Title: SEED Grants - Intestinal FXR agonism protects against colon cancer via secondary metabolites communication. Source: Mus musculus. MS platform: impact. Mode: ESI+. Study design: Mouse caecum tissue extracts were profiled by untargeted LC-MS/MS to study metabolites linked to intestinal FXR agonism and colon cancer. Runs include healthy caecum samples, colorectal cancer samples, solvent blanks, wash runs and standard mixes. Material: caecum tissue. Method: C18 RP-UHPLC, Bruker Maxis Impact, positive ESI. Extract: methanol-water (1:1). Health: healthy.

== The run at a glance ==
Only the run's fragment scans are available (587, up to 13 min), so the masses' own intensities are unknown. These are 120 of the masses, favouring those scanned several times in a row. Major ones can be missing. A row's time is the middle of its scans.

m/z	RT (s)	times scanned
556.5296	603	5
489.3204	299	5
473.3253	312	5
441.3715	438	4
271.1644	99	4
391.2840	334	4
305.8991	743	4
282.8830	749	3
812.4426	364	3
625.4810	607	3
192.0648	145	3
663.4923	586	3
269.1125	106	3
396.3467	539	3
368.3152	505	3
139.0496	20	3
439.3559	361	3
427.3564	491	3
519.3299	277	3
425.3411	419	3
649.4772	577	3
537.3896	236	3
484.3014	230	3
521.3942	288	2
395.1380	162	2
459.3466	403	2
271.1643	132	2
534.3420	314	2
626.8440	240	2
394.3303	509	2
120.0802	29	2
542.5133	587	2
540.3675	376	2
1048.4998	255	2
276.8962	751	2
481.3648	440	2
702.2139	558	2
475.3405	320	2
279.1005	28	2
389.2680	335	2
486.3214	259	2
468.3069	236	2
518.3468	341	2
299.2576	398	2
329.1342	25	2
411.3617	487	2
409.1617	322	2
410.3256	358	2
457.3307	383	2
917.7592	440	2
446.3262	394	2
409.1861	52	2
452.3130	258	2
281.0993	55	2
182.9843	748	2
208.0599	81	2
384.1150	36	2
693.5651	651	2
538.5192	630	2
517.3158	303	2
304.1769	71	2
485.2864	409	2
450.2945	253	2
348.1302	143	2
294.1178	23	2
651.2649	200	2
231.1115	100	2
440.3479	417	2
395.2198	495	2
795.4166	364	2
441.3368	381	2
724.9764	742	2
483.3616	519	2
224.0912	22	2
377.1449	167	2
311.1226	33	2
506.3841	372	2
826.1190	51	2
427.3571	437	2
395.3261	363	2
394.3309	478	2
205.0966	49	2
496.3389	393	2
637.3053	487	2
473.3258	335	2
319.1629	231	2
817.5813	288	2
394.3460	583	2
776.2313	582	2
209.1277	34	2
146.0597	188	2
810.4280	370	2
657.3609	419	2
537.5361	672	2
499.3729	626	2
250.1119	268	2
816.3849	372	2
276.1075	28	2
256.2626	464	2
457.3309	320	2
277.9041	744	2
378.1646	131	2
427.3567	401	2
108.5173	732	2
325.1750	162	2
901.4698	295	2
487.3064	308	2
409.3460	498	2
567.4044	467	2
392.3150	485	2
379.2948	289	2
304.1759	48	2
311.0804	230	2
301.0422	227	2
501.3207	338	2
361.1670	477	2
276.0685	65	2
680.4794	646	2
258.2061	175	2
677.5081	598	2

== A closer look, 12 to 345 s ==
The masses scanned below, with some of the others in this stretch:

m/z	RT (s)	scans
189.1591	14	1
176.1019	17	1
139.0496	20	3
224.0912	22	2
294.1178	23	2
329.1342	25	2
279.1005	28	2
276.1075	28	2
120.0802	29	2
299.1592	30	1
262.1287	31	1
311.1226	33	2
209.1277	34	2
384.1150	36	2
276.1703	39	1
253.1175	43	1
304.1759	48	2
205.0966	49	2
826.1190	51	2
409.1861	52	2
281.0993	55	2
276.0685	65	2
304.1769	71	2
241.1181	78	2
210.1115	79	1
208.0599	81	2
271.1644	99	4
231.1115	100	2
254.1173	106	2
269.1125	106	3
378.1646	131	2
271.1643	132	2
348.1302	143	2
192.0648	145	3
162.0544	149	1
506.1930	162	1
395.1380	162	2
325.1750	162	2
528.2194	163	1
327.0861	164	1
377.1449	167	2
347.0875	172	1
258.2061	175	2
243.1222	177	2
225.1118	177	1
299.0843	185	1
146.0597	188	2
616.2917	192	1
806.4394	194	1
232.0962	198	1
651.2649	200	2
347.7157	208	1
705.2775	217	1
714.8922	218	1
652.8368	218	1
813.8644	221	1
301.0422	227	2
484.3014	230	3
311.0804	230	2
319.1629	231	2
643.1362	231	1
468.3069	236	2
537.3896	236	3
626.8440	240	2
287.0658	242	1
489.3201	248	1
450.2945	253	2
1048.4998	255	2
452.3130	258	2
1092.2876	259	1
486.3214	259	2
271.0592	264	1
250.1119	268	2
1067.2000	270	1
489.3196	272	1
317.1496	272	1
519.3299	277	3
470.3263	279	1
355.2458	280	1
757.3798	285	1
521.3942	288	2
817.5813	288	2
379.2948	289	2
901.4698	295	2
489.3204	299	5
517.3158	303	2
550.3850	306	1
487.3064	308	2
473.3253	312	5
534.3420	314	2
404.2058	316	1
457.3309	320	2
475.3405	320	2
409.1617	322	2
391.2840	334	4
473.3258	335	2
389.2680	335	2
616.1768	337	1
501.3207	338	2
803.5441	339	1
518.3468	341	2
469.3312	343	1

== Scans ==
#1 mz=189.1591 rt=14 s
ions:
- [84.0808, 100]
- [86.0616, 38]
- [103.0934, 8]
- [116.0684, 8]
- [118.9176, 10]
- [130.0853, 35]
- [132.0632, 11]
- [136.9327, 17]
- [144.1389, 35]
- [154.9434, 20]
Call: Composition C9H21N2O2+; not identified further. Class: Carboxylic acids and derivatives.
Fragment ions: m/z 84.0808 C5H10N+ | m/z 130.0853 C6H12NO2+ (loss of C3H9N) | m/z 144.1389 C8H18NO+ (loss of CH3NO)

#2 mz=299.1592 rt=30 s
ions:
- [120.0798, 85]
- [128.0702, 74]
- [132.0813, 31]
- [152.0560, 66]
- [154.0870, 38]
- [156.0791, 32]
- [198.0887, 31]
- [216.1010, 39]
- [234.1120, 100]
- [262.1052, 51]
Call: Ion formula probably C14H23N2O5+. This ion alone may not settle the call.
Fragment ions: m/z 120.0798 C8H10N+ | m/z 128.0702 C6H10NO2+ | m/z 132.0813 C9H10N+ | m/z 198.0887 C10H14O4+• | m/z 216.1010 C13H14NO2+ | m/z 234.1120 C13H16NO3+

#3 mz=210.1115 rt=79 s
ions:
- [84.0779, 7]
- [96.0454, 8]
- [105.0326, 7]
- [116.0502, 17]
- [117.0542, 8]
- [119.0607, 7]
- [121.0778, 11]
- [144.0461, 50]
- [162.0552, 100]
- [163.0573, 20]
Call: Ion formula probably C11H16NO3+. The call may need more than this one scan.
Fragment ions: m/z 105.0326 C7H5O+ | m/z 162.0552 C9H8NO2+

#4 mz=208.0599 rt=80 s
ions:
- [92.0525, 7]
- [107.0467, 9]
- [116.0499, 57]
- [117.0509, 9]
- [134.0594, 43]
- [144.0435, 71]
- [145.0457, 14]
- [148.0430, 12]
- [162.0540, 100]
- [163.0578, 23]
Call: Composition C10H10NO4+; not identified further. This ion alone may not settle the call.
Fragment ions: m/z 116.0499 C8H6N+ (loss of C2H4O4) | m/z 134.0594 C8H8NO+ (loss of C2H2O3) | m/z 144.0435 C9H6NO+ (loss of CH2O2 + H2O) | m/z 162.0540 C9H8NO2+ (loss of CH2O2)

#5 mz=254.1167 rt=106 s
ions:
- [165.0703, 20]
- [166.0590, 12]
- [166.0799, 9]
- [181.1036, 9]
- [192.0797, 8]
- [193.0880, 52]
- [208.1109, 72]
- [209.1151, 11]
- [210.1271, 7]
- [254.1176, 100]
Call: Composition C16H16NO2+; not identified further.
Fragment ions: m/z 165.0703 C13H9+ (loss of C3H7NO2) | m/z 192.0797 C14H10N+ (loss of C2H6O2) | m/z 193.0880 C14H11N+• | m/z 208.1109 C15H14N+ (loss of CH2O2) | m/z 210.1271 C15H16N+ (loss of CO2) | m/z 254.1176 precursor

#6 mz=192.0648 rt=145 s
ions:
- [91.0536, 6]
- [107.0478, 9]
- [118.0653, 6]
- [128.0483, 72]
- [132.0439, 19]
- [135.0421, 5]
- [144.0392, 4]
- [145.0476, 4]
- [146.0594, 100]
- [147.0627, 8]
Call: (2-oxo-2,3-dihydro-1H-indol-3-yl)acetic acid, C10H9NO3, [M+H]+, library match (level 2). SMILES O=C(O)CC1C(O)=Nc2ccccc21.
Fragment ions: m/z 91.0536 C7H7+ benzyl/tropylium | m/z 118.0653 C8H8N+ (loss of C2H2O3) | m/z 128.0483 C9H6N+ (loss of CH2O2 + H2O) | m/z 132.0439 C8H6NO+ (loss of C2H4O2) | m/z 146.0594 C9H8NO+ (loss of CH2O2)

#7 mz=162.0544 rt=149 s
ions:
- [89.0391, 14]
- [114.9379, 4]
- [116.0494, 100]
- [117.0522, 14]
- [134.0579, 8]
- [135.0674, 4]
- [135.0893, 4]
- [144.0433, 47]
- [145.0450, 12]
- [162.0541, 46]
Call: C9H8NO2+; most likely C9H7NO2 as [M+H]+. No structure assigned.
Fragment ions: m/z 89.0391 C7H5+ (loss of C2H3NO2) | m/z 116.0494 C8H6N+ (loss of CH2O2) | m/z 144.0433 C9H6NO+ (loss of H2O) | m/z 162.0541 precursor
Candidates for C9H7NO2 [M+H]+, with the chance of each: 2,4-Quinolinediol, Oc1cc(O)c2ccccc2n1, p=0.21 | 2,8-Quinolinediol, O=c1ccc2cccc(O)c2[nH]1, p=0.06 | quinoline-2,6-diol, Oc1ccc2nc(O)ccc2c1, p=0.04 | 7-hydroxy-1H-quinolin-2-one, O=c1ccc2ccc(O)cc2[nH]1, p=0.04 | other, p=0.65

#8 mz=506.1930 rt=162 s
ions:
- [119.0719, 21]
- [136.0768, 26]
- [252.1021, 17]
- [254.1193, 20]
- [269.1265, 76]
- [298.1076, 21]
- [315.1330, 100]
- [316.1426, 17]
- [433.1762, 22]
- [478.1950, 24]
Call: C27H28N3O7+; most likely C27H27N3O7 as [M+H]+. No structure assigned. Class: Carboxylic acids and derivatives.
Fragment ions: m/z 119.0719 C8H9N+• | m/z 252.1021 C16H14NO2+ | m/z 269.1265 C16H17N2O2+ | m/z 298.1076 C17H16NO4+ | m/z 315.1330 C17H19N2O4+ | m/z 316.1426 C20H18N3O+ | m/z 433.1762 C25H25N2O5+ (loss of C2H3NO2) | m/z 478.1950 C26H28N3O6+ (loss of CO)
Candidates for C27H27N3O7 [M+H]+, with the chance of each: NC1Cc2ccc(O)c(c2)Oc2ccc(cc2)CC(C(=O)O)NC(=O)C(Cc2ccc(O)cc2)NC1=O (in silico), p=0.14 | NC1Cc2ccc(cc2)Oc2cc(ccc2O)CC(C(=O)O)N=C(O)C(Cc2ccc(O)cc2)N=C1O (in silico), p=0.03 | other, p=0.83

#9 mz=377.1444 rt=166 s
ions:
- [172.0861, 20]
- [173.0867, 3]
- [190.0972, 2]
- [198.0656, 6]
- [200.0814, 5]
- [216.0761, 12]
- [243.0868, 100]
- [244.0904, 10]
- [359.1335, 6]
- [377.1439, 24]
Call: Putatively Riboflavin (C17H20N4O6, [M+H]+): Cc1cc2nc3c(=O)[nH]c(=O)nc-3n(CC(O)C(O)C(O)CO)c2cc1C. Class: Pteridines and derivatives.
Fragment ions: m/z 172.0861 C10H10N3+ | m/z 198.0656 C11H8N3O+ | m/z 200.0814 C11H10N3O+ | m/z 243.0868 C12H11N4O2+ | m/z 359.1335 C17H19N4O5+ (loss of H2O) | m/z 377.1439 precursor

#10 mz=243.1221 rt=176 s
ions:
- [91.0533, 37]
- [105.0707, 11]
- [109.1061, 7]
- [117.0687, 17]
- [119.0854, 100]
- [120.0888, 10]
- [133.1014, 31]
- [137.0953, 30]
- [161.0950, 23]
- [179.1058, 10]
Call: C12H19O5+; most likely C12H18O5 as [M+H]+. No structure assigned.
Fragment ions: m/z 91.0533 C7H7+ | m/z 117.0687 C9H9+ | m/z 119.0854 C9H11+ | m/z 133.1014 C10H13+ | m/z 137.0953 C9H13O+ | m/z 161.0950 C11H13O+ | m/z 179.1058 C11H15O2+ (loss of CH2O2 + H2O)

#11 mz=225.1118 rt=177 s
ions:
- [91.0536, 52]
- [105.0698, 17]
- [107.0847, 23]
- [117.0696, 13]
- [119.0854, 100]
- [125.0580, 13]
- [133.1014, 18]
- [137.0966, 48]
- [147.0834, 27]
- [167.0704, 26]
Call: Comes out with scan 10, and the two masses fit one molecule, C12H18O5, as [M+H]+ there and [M+H-H2O]+ here. So this ion is probably C12H17O4+.
Fragment ions: m/z 91.0536 C7H7+ | m/z 105.0698 C8H9+ | m/z 107.0847 C8H11+ | m/z 117.0696 C9H9+ | m/z 119.0854 C9H11+ | m/z 133.1014 C10H13+ (loss of C2H4O4) | m/z 137.0966 C9H13O+ (loss of C3H4O3) | m/z 167.0704 C9H11O3+ (loss of C3H6O)

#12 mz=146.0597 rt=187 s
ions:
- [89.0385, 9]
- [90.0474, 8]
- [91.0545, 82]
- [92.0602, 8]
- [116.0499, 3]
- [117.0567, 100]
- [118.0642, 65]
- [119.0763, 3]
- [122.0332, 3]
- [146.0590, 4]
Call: Composition C9H8NO+; not identified further.
Fragment ions: m/z 89.0385 C7H5+ (loss of C2H3NO) | m/z 91.0545 C7H7+ (loss of C2HNO) | m/z 117.0567 C8H7N+• | m/z 118.0642 C8H8N+ (loss of CO) | m/z 146.0590 precursor

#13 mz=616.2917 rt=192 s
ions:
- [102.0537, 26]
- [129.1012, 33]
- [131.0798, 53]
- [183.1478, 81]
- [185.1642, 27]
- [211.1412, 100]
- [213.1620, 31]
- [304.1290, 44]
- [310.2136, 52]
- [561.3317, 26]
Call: No formula scored well. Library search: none.

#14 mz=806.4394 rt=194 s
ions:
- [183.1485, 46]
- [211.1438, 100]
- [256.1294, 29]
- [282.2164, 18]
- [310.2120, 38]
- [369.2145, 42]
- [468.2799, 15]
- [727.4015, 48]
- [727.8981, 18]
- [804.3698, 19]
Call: No formula scored well. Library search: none.

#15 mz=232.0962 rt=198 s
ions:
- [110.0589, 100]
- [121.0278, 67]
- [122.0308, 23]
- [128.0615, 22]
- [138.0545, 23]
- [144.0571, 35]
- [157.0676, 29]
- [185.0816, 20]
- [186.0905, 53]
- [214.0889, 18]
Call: Composition C13H14NO3+; not identified further.
Fragment ions: m/z 110.0589 C6H8NO+ | m/z 121.0278 C7H5O2+ | m/z 128.0615 C10H8+• | m/z 138.0545 C7H8NO2+ (loss of C6H6O) | m/z 144.0571 C10H8O+• | m/z 186.0905 C12H12NO+ (loss of CH2O2)

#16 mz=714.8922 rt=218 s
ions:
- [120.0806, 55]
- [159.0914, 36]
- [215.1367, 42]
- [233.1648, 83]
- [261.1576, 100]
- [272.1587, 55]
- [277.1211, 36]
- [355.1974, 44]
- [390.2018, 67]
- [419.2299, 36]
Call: Small ions: 159.0914 C10H11N2+, 120.0806 C8H10N+. No formula scored well. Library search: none.

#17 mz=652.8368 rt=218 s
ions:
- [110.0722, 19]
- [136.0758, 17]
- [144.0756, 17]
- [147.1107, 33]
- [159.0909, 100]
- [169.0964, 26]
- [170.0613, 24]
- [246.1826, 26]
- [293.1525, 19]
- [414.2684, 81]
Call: Small ions: 159.0909 C10H11N2+, 136.0758 C8H10NO+. No formula scored well. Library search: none.

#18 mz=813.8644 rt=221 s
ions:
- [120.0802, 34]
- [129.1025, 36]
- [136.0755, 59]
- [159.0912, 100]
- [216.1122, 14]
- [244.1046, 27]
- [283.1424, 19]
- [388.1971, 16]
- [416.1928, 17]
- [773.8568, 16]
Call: Small ions: 159.0912 C10H11N2+, 136.0755 C8H10NO+, 129.1025 C6H13N2O+, 120.0802 C8H10N+. No formula scored well. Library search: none.

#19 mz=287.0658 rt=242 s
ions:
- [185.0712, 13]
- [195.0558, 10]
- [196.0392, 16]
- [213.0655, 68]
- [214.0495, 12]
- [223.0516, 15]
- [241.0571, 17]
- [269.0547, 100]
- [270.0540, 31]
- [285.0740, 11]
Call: C14H11N2O5+; most likely C14H10N2O5 as [M+H]+. No structure assigned.
Fragment ions: m/z 185.0712 C11H9N2O+ | m/z 213.0655 C12H9N2O2+ (loss of C2H2O3) | m/z 214.0495 C12H8NO3+ (loss of C2H3NO2) | m/z 269.0547 C14H9N2O4+ (loss of H2O)
Candidates for C14H10N2O5 [M+H]+, with the chance of each: Cinnabarin, Nc1c(C(=O)O)c2nc3c(CO)cccc3oc-2cc1=O, p=0.43 | O=C(O)c1cccc2[nH]c(-c3ccc(O)c(O)c3O)nc12, p=0.10 | Nc1c(CO)c2nc3c(C(=O)O)cccc3oc-2cc1=O, p=0.03 | other, p=0.44

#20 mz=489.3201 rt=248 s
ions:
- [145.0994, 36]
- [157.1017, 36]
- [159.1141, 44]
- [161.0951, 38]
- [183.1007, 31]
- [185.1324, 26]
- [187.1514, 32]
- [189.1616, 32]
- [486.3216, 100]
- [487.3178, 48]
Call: Ion formula probably C29H45O6+.

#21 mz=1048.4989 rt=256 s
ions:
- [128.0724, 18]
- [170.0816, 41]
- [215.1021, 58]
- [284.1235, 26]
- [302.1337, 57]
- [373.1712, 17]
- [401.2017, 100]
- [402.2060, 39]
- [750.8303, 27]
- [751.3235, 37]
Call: No formula scored well. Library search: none.

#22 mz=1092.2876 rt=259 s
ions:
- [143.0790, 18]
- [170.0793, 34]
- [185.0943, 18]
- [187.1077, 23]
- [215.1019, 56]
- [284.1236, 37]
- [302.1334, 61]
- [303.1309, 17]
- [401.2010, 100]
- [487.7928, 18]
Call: No formula scored well. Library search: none.

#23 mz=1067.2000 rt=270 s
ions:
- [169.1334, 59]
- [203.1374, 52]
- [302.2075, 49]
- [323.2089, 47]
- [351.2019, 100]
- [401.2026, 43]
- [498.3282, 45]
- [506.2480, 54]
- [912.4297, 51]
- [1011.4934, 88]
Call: Small ions: 169.1334 C9H17N2O+. No formula scored well. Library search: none.

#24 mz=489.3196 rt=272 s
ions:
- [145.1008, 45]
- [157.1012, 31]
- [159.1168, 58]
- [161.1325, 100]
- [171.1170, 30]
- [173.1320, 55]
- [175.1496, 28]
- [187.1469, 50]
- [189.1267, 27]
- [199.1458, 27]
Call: C29H45O6+; most likely C29H44O6 as [M+H]+. No structure assigned.
Fragment ions: m/z 145.1008 C11H13+ | m/z 157.1012 C12H13+ | m/z 159.1168 C12H15+ | m/z 161.1325 C12H17+ | m/z 171.1170 C13H15+ | m/z 173.1320 C13H17+ | m/z 187.1469 C14H19+ | m/z 189.1267 C13H17O+
Candidates for C29H44O6 [M+H]+, with the chance of each: CC1(C)CCC2(C(=O)O)CCC3=C(CCC4C3(C)CCC3C4(C)CC(O)C(O)C3(C)C(=O)O)C2C1, p=0.28 | other, p=0.72

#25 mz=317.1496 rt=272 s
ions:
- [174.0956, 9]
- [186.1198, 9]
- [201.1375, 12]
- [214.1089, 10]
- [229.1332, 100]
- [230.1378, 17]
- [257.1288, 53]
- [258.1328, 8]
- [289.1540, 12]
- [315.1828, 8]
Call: C17H21N2O4+; most likely C17H20N2O4 as [M+H]+. No structure assigned.
Fragment ions: m/z 201.1375 C13H17N2+ | m/z 214.1089 C13H14N2O+• | m/z 229.1332 C14H17N2O+ (loss of C3H4O3) | m/z 257.1288 C15H17N2O2+ (loss of C2H4O2) | m/z 289.1540 C16H21N2O3+ (loss of CO)

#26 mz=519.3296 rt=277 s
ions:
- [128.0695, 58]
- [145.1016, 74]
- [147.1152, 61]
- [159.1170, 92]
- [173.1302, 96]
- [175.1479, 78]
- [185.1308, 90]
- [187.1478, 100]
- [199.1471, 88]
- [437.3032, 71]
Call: C30H47O7+; most likely C30H46O7 as [M+H]+. No structure assigned. Class: Prenol lipids.
Fragment ions: m/z 145.1016 C11H13+ | m/z 159.1170 C12H15+ | m/z 175.1479 C13H19+ | m/z 187.1478 C14H19+ | m/z 199.1471 C15H19+ | m/z 437.3032 C29H41O3+

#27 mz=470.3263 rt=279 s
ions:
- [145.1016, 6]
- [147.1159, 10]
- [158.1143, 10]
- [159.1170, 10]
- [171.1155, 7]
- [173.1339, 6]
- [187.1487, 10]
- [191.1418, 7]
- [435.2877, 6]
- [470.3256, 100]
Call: Ion formula probably C29H44NO4+.

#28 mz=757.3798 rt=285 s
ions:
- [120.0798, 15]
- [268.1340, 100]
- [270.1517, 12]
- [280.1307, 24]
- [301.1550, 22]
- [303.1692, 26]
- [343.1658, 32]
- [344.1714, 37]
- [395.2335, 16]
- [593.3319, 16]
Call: Small ions: 120.0798 C8H10N+. No formula scored well. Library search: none.

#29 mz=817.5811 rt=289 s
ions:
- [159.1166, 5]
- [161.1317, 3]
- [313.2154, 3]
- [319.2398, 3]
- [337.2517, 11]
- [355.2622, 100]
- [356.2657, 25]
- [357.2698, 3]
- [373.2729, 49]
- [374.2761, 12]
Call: Composition C48H81O10+; not identified further.
Fragment ions: m/z 159.1166 C12H15+ | m/z 337.2517 C24H33O+ | m/z 355.2622 C24H35O2+ | m/z 373.2729 C24H37O3+

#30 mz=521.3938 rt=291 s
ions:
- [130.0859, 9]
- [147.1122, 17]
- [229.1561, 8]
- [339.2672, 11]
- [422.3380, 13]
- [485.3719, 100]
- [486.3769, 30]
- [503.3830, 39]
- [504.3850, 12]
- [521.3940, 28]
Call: [M+H]+ of C30H52N2O5: Lys-DCA, CC(CCC(=O)NC(CCCCN)C(=O)O)C1CCC2C3CCC4CC(O)CCC4(C)C3CC(O)C12C, or an isomer much like it. Class: Steroids and steroid derivatives.
Fragment ions: m/z 130.0859 C6H12NO2+ | m/z 147.1122 C6H15N2O2+ | m/z 422.3380 C26H46O4+• | m/z 485.3719 C30H49N2O3+ (loss of 2 H2O) | m/z 503.3830 C30H51N2O4+ (loss of H2O) | m/z 521.3940 precursor
Candidates for C30H52N2O5 [M+H]+, with the chance of each: Lys-DCA, CC(CCC(=O)NC(CCCCN)C(=O)O)C1CCC2C3CCC4CC(O)CCC4(C)C3CC(O)C12C, p=0.14 | CC(CCC(=O)NCCCCC(N)C(=O)O)C1CCC2C3CCC4CC(O)CCC4(C)C3CC(O)C12C, p=0.03 | other, p=0.83

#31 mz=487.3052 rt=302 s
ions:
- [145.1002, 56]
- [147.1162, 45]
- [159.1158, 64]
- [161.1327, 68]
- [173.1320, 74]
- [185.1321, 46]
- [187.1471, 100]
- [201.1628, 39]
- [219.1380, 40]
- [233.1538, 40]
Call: Composition C29H43O6+; not identified further.
Fragment ions: m/z 145.1002 C11H13+ | m/z 147.1162 C11H15+ | m/z 159.1158 C12H15+ | m/z 161.1327 C12H17+ | m/z 173.1320 C13H17+ | m/z 185.1321 C14H17+ | m/z 187.1471 C14H19+ | m/z 201.1628 C15H21+ | m/z 219.1380 C14H19O2+ | m/z 233.1538 C15H21O2+

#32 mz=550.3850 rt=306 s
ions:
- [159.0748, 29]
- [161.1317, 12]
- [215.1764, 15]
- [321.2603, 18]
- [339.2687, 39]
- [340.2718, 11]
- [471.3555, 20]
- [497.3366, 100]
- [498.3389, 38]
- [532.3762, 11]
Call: [M+H]+ of C30H51N3O6: Citrulline-DCA, CC(CCC(=O)NC(CCCNC(N)=O)C(=O)O)C1CCC2C3CCC4CC(O)CCC4(C)C3CC(O)C12C, or an isomer much like it. Class: Steroids and steroid derivatives.
Fragment ions: m/z 161.1317 C12H17+ | m/z 339.2687 C24H35O+ | m/z 471.3555 C29H47N2O3+ (loss of CH5NO3) | m/z 497.3366 C30H45N2O4+ (loss of 2 H2O + NH3)
Candidates for C30H51N3O6 [M+H]+, with the chance of each: Citrulline-DCA, CC(CCC(=O)NC(CCCNC(N)=O)C(=O)O)C1CCC2C3CCC4CC(O)CCC4(C)C3CC(O)C12C, p=0.21 | Citrulline-UDCA, CC(CCC(=O)NC(CCCNC(N)=O)C(=O)O)C1CCC2C3C(O)CC4CC(O)CCC4(C)C3CCC12C, p=0.04 | other, p=0.75

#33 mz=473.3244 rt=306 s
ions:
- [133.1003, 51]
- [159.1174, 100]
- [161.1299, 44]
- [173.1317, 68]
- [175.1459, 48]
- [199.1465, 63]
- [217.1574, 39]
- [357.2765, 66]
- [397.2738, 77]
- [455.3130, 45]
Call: Composition C29H45O5+; not identified further.
Fragment ions: m/z 133.1003 C10H13+ | m/z 159.1174 C12H15+ | m/z 173.1317 C13H17+ | m/z 217.1574 C15H21O+ | m/z 357.2765 C24H37O2+ | m/z 397.2738 C26H37O3+ (loss of C3H8O2) | m/z 455.3130 C29H43O4+ (loss of H2O)

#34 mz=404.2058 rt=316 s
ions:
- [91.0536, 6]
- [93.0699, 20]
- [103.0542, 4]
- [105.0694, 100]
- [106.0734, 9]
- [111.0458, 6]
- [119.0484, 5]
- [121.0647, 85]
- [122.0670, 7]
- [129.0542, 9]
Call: C22H30NO6+; most likely C22H26O6 as [M+NH4]+. No structure assigned.
Fragment ions: m/z 91.0536 C7H7+ | m/z 93.0699 C7H9+ | m/z 103.0542 C8H7+ | m/z 105.0694 C8H9+ | m/z 119.0484 C8H7O+ | m/z 121.0647 C8H9O+ | m/z 129.0542 C6H9O3+
Candidates for C22H26O6 [M+NH4]+, with the chance of each: Cc1ccc(C2OC3COC(c4ccc(C)cc4)OC3C(C(O)CO)O2)cc1, p=0.46 | Cc1ccc(C2OCC(C(O)C(O)C3COC(c4ccc(C)cc4)O3)O2)cc1, p=0.08 | Cc1ccccc1C1OC2COC(c3ccccc3C)OC2C(C(O)CO)O1, p=0.05 | Cc1ccc(C2OCC(C3OC(c4ccc(C)cc4)OC3C(O)CO)O2)cc1, p=0.05 | other, p=0.36

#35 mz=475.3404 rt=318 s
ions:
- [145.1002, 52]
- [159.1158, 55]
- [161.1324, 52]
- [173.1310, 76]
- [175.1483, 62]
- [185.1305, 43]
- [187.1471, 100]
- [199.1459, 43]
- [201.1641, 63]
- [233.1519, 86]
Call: C29H47O5+; most likely C29H46O5 as [M+H]+. No structure assigned. Class: Prenol lipids.
Fragment ions: m/z 145.1002 C11H13+ | m/z 159.1158 C12H15+ | m/z 161.1324 C12H17+ | m/z 173.1310 C13H17+ | m/z 175.1483 C13H19+ | m/z 187.1471 C14H19+ | m/z 201.1641 C15H21+ | m/z 233.1519 C15H21O2+

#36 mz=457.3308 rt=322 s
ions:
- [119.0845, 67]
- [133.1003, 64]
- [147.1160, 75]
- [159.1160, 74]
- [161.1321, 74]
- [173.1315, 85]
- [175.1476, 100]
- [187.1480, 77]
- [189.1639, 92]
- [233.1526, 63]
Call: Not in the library, but it fragments like Platanic acid (CC(=O)C1CCC2(C(=O)O)CCC3(C)C(CCC4C5(C)CCC(O)C(C)(C)C5CCC43C)C12) offset by -2.0157 = -H2. That gives C29H44O4 ([M+H]+). The scaffold is a hypothesis.
Fragment ions: m/z 119.0845 C9H11+ | m/z 133.1003 C10H13+ | m/z 147.1160 C11H15+ | m/z 159.1160 C12H15+ | m/z 161.1321 C12H17+ | m/z 173.1315 C13H17+ | m/z 175.1476 C13H19+ | m/z 187.1480 C14H19+ | m/z 189.1639 C14H21+ | m/z 233.1526 C15H21O2+

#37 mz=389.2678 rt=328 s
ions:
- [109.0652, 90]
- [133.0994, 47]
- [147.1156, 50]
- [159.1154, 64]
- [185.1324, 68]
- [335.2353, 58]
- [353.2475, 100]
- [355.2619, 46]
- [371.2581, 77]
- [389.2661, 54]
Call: Composition C24H37O4+; not identified further. Class: Steroids and steroid derivatives.
Fragment ions: m/z 109.0652 C7H9O+ | m/z 147.1156 C11H15+ | m/z 185.1324 C14H17+ | m/z 335.2353 C24H31O+ (loss of 3 H2O) | m/z 353.2475 C24H33O2+ (loss of 2 H2O) | m/z 371.2581 C24H35O3+ (loss of H2O) | m/z 389.2661 precursor

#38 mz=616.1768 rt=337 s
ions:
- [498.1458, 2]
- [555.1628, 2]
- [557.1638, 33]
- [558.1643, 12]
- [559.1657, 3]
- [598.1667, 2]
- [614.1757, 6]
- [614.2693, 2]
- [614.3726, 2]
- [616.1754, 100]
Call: Formula only (level 4): C30H26FN7O5S, [M+H]+.
Fragment ions: m/z 598.1667 C30H25FN7O4S+ (loss of H2O) | m/z 616.1754 precursor

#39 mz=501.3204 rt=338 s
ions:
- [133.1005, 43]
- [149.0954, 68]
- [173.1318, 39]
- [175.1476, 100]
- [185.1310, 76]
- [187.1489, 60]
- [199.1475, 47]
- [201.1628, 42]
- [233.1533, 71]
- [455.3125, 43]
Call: Composition C30H45O6+; not identified further.
Fragment ions: m/z 133.1005 C10H13+ | m/z 149.0954 C10H13O+ | m/z 173.1318 C13H17+ | m/z 175.1476 C13H19+ | m/z 185.1310 C14H17+ | m/z 199.1475 C15H19+ | m/z 201.1628 C15H21+ | m/z 233.1533 C15H21O2+ | m/z 455.3125 C29H43O4+ (loss of CH2O2)

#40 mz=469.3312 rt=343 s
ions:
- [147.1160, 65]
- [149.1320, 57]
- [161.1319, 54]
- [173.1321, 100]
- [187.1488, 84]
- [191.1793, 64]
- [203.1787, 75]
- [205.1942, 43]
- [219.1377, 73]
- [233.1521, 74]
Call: Composition C30H45O4+; not identified further. Class: Prenol lipids.
Fragment ions: m/z 147.1160 C11H15+ | m/z 149.1320 C11H17+ | m/z 161.1319 C12H17+ | m/z 173.1321 C13H17+ | m/z 191.1793 C14H23+ | m/z 203.1787 C15H23+ | m/z 205.1942 C15H25+ | m/z 219.1377 C14H19O2+ | m/z 233.1521 C15H21O2+

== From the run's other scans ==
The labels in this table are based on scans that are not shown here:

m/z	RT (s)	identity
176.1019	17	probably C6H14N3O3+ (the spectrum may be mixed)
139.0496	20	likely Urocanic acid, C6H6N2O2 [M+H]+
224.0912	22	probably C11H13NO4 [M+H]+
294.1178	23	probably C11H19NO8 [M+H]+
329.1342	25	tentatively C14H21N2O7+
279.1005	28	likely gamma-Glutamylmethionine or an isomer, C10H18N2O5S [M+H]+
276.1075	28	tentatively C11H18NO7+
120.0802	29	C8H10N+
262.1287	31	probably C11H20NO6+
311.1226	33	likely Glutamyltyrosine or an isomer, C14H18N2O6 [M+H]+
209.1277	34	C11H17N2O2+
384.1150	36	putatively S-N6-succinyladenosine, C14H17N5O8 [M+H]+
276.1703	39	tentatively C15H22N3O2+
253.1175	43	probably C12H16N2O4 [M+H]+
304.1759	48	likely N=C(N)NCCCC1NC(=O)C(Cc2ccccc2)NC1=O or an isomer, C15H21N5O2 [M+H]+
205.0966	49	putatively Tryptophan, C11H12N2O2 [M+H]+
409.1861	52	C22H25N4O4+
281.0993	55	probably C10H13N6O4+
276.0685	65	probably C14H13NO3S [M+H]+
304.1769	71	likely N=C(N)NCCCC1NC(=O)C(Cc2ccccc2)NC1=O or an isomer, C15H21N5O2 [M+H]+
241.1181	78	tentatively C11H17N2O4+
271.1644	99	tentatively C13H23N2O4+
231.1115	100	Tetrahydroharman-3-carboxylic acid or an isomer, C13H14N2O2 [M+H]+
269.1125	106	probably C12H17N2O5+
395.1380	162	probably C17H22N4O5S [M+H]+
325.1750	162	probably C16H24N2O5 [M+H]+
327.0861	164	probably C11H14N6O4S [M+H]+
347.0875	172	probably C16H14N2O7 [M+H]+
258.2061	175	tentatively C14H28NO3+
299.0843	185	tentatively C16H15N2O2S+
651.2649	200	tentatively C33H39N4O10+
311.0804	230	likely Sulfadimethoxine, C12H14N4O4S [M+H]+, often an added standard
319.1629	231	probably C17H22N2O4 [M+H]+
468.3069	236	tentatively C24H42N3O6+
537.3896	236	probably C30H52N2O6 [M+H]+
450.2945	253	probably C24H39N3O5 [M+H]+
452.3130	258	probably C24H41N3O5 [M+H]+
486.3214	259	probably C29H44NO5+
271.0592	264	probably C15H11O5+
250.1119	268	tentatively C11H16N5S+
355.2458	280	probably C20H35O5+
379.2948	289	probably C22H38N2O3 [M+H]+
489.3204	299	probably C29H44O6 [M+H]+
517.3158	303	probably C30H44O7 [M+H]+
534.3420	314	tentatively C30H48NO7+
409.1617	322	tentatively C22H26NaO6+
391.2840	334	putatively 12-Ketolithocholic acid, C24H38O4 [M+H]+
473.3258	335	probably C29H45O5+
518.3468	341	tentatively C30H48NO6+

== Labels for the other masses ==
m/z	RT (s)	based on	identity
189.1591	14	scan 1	C9H21N2O2+
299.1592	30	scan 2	tentatively C14H23N2O5+
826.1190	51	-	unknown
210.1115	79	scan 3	tentatively C11H16NO3+
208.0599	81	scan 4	probably C10H10NO4+
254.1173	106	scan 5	C16H16NO2+
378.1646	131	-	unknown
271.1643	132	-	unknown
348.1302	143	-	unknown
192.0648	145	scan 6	putatively (2-oxo-2,3-dihydro-1H-indol-3-yl)acetic acid, C10H9NO3 [M+H]+
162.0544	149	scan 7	probably C9H7NO2 [M+H]+
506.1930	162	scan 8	probably C27H27N3O7 [M+H]+
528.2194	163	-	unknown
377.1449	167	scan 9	putatively Riboflavin, C17H20N4O6 [M+H]+
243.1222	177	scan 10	probably C12H18O5 [M+H]+
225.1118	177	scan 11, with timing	probably [M+H-H2O]+ of the molecule that gives 243.1222 (C12H18O5)
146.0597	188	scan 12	C9H8NO+
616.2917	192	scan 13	unknown
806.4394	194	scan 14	unknown
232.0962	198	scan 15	C13H14NO3+
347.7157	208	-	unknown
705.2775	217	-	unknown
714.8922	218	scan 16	unknown
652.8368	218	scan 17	unknown
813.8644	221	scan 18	unknown
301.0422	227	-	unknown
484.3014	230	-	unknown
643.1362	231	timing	probably [2M+Na]+ of the molecule that gives 311.0804 (likely Sulfadimethoxine), often an added standard
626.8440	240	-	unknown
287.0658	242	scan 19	probably C14H10N2O5 [M+H]+
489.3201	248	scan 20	tentatively C29H45O6+
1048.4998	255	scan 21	unknown
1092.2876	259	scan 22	unknown
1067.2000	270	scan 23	unknown
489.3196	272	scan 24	probably C29H44O6 [M+H]+
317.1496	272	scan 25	probably C17H20N2O4 [M+H]+
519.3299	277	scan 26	probably C30H46O7 [M+H]+
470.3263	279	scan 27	tentatively C29H44NO4+
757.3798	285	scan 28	unknown
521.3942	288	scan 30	Lys-DCA or an isomer, C30H52N2O5 [M+H]+
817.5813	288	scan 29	C48H81O10+
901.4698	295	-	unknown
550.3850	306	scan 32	Citrulline-DCA or an isomer, C30H51N3O6 [M+H]+
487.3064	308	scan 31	C29H43O6+
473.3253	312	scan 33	C29H45O5+
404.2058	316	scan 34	probably C22H26O6 [M+NH4]+
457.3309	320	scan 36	probably C29H44O4 [M+H]+
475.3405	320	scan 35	probably C29H46O5 [M+H]+
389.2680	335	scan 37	C24H37O4+
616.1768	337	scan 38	probably C30H26FN7O5S [M+H]+
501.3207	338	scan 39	C30H45O6+
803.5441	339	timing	probably [2M+Na]+ of the molecule that gives 391.2840 (putatively 12-Ketolithocholic acid)
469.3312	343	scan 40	C30H45O4+

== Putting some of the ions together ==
- At 177 s, 2 masses probably come from one molecule, C12H18O5: 243.1222 [M+H]+ and 225.1118 [M+H-H2O]+.
- At 230 s, 2 masses probably come from one molecule, likely Sulfadimethoxine (C12H14N4O4S), often an added standard: 311.0804 [M+H]+ and 643.1362 [2M+Na]+.
- At 334 s, 2 masses probably come from one molecule, putatively 12-Ketolithocholic acid (C24H38O4): 391.2840 [M+H]+ and 803.5441 [2M+Na]+.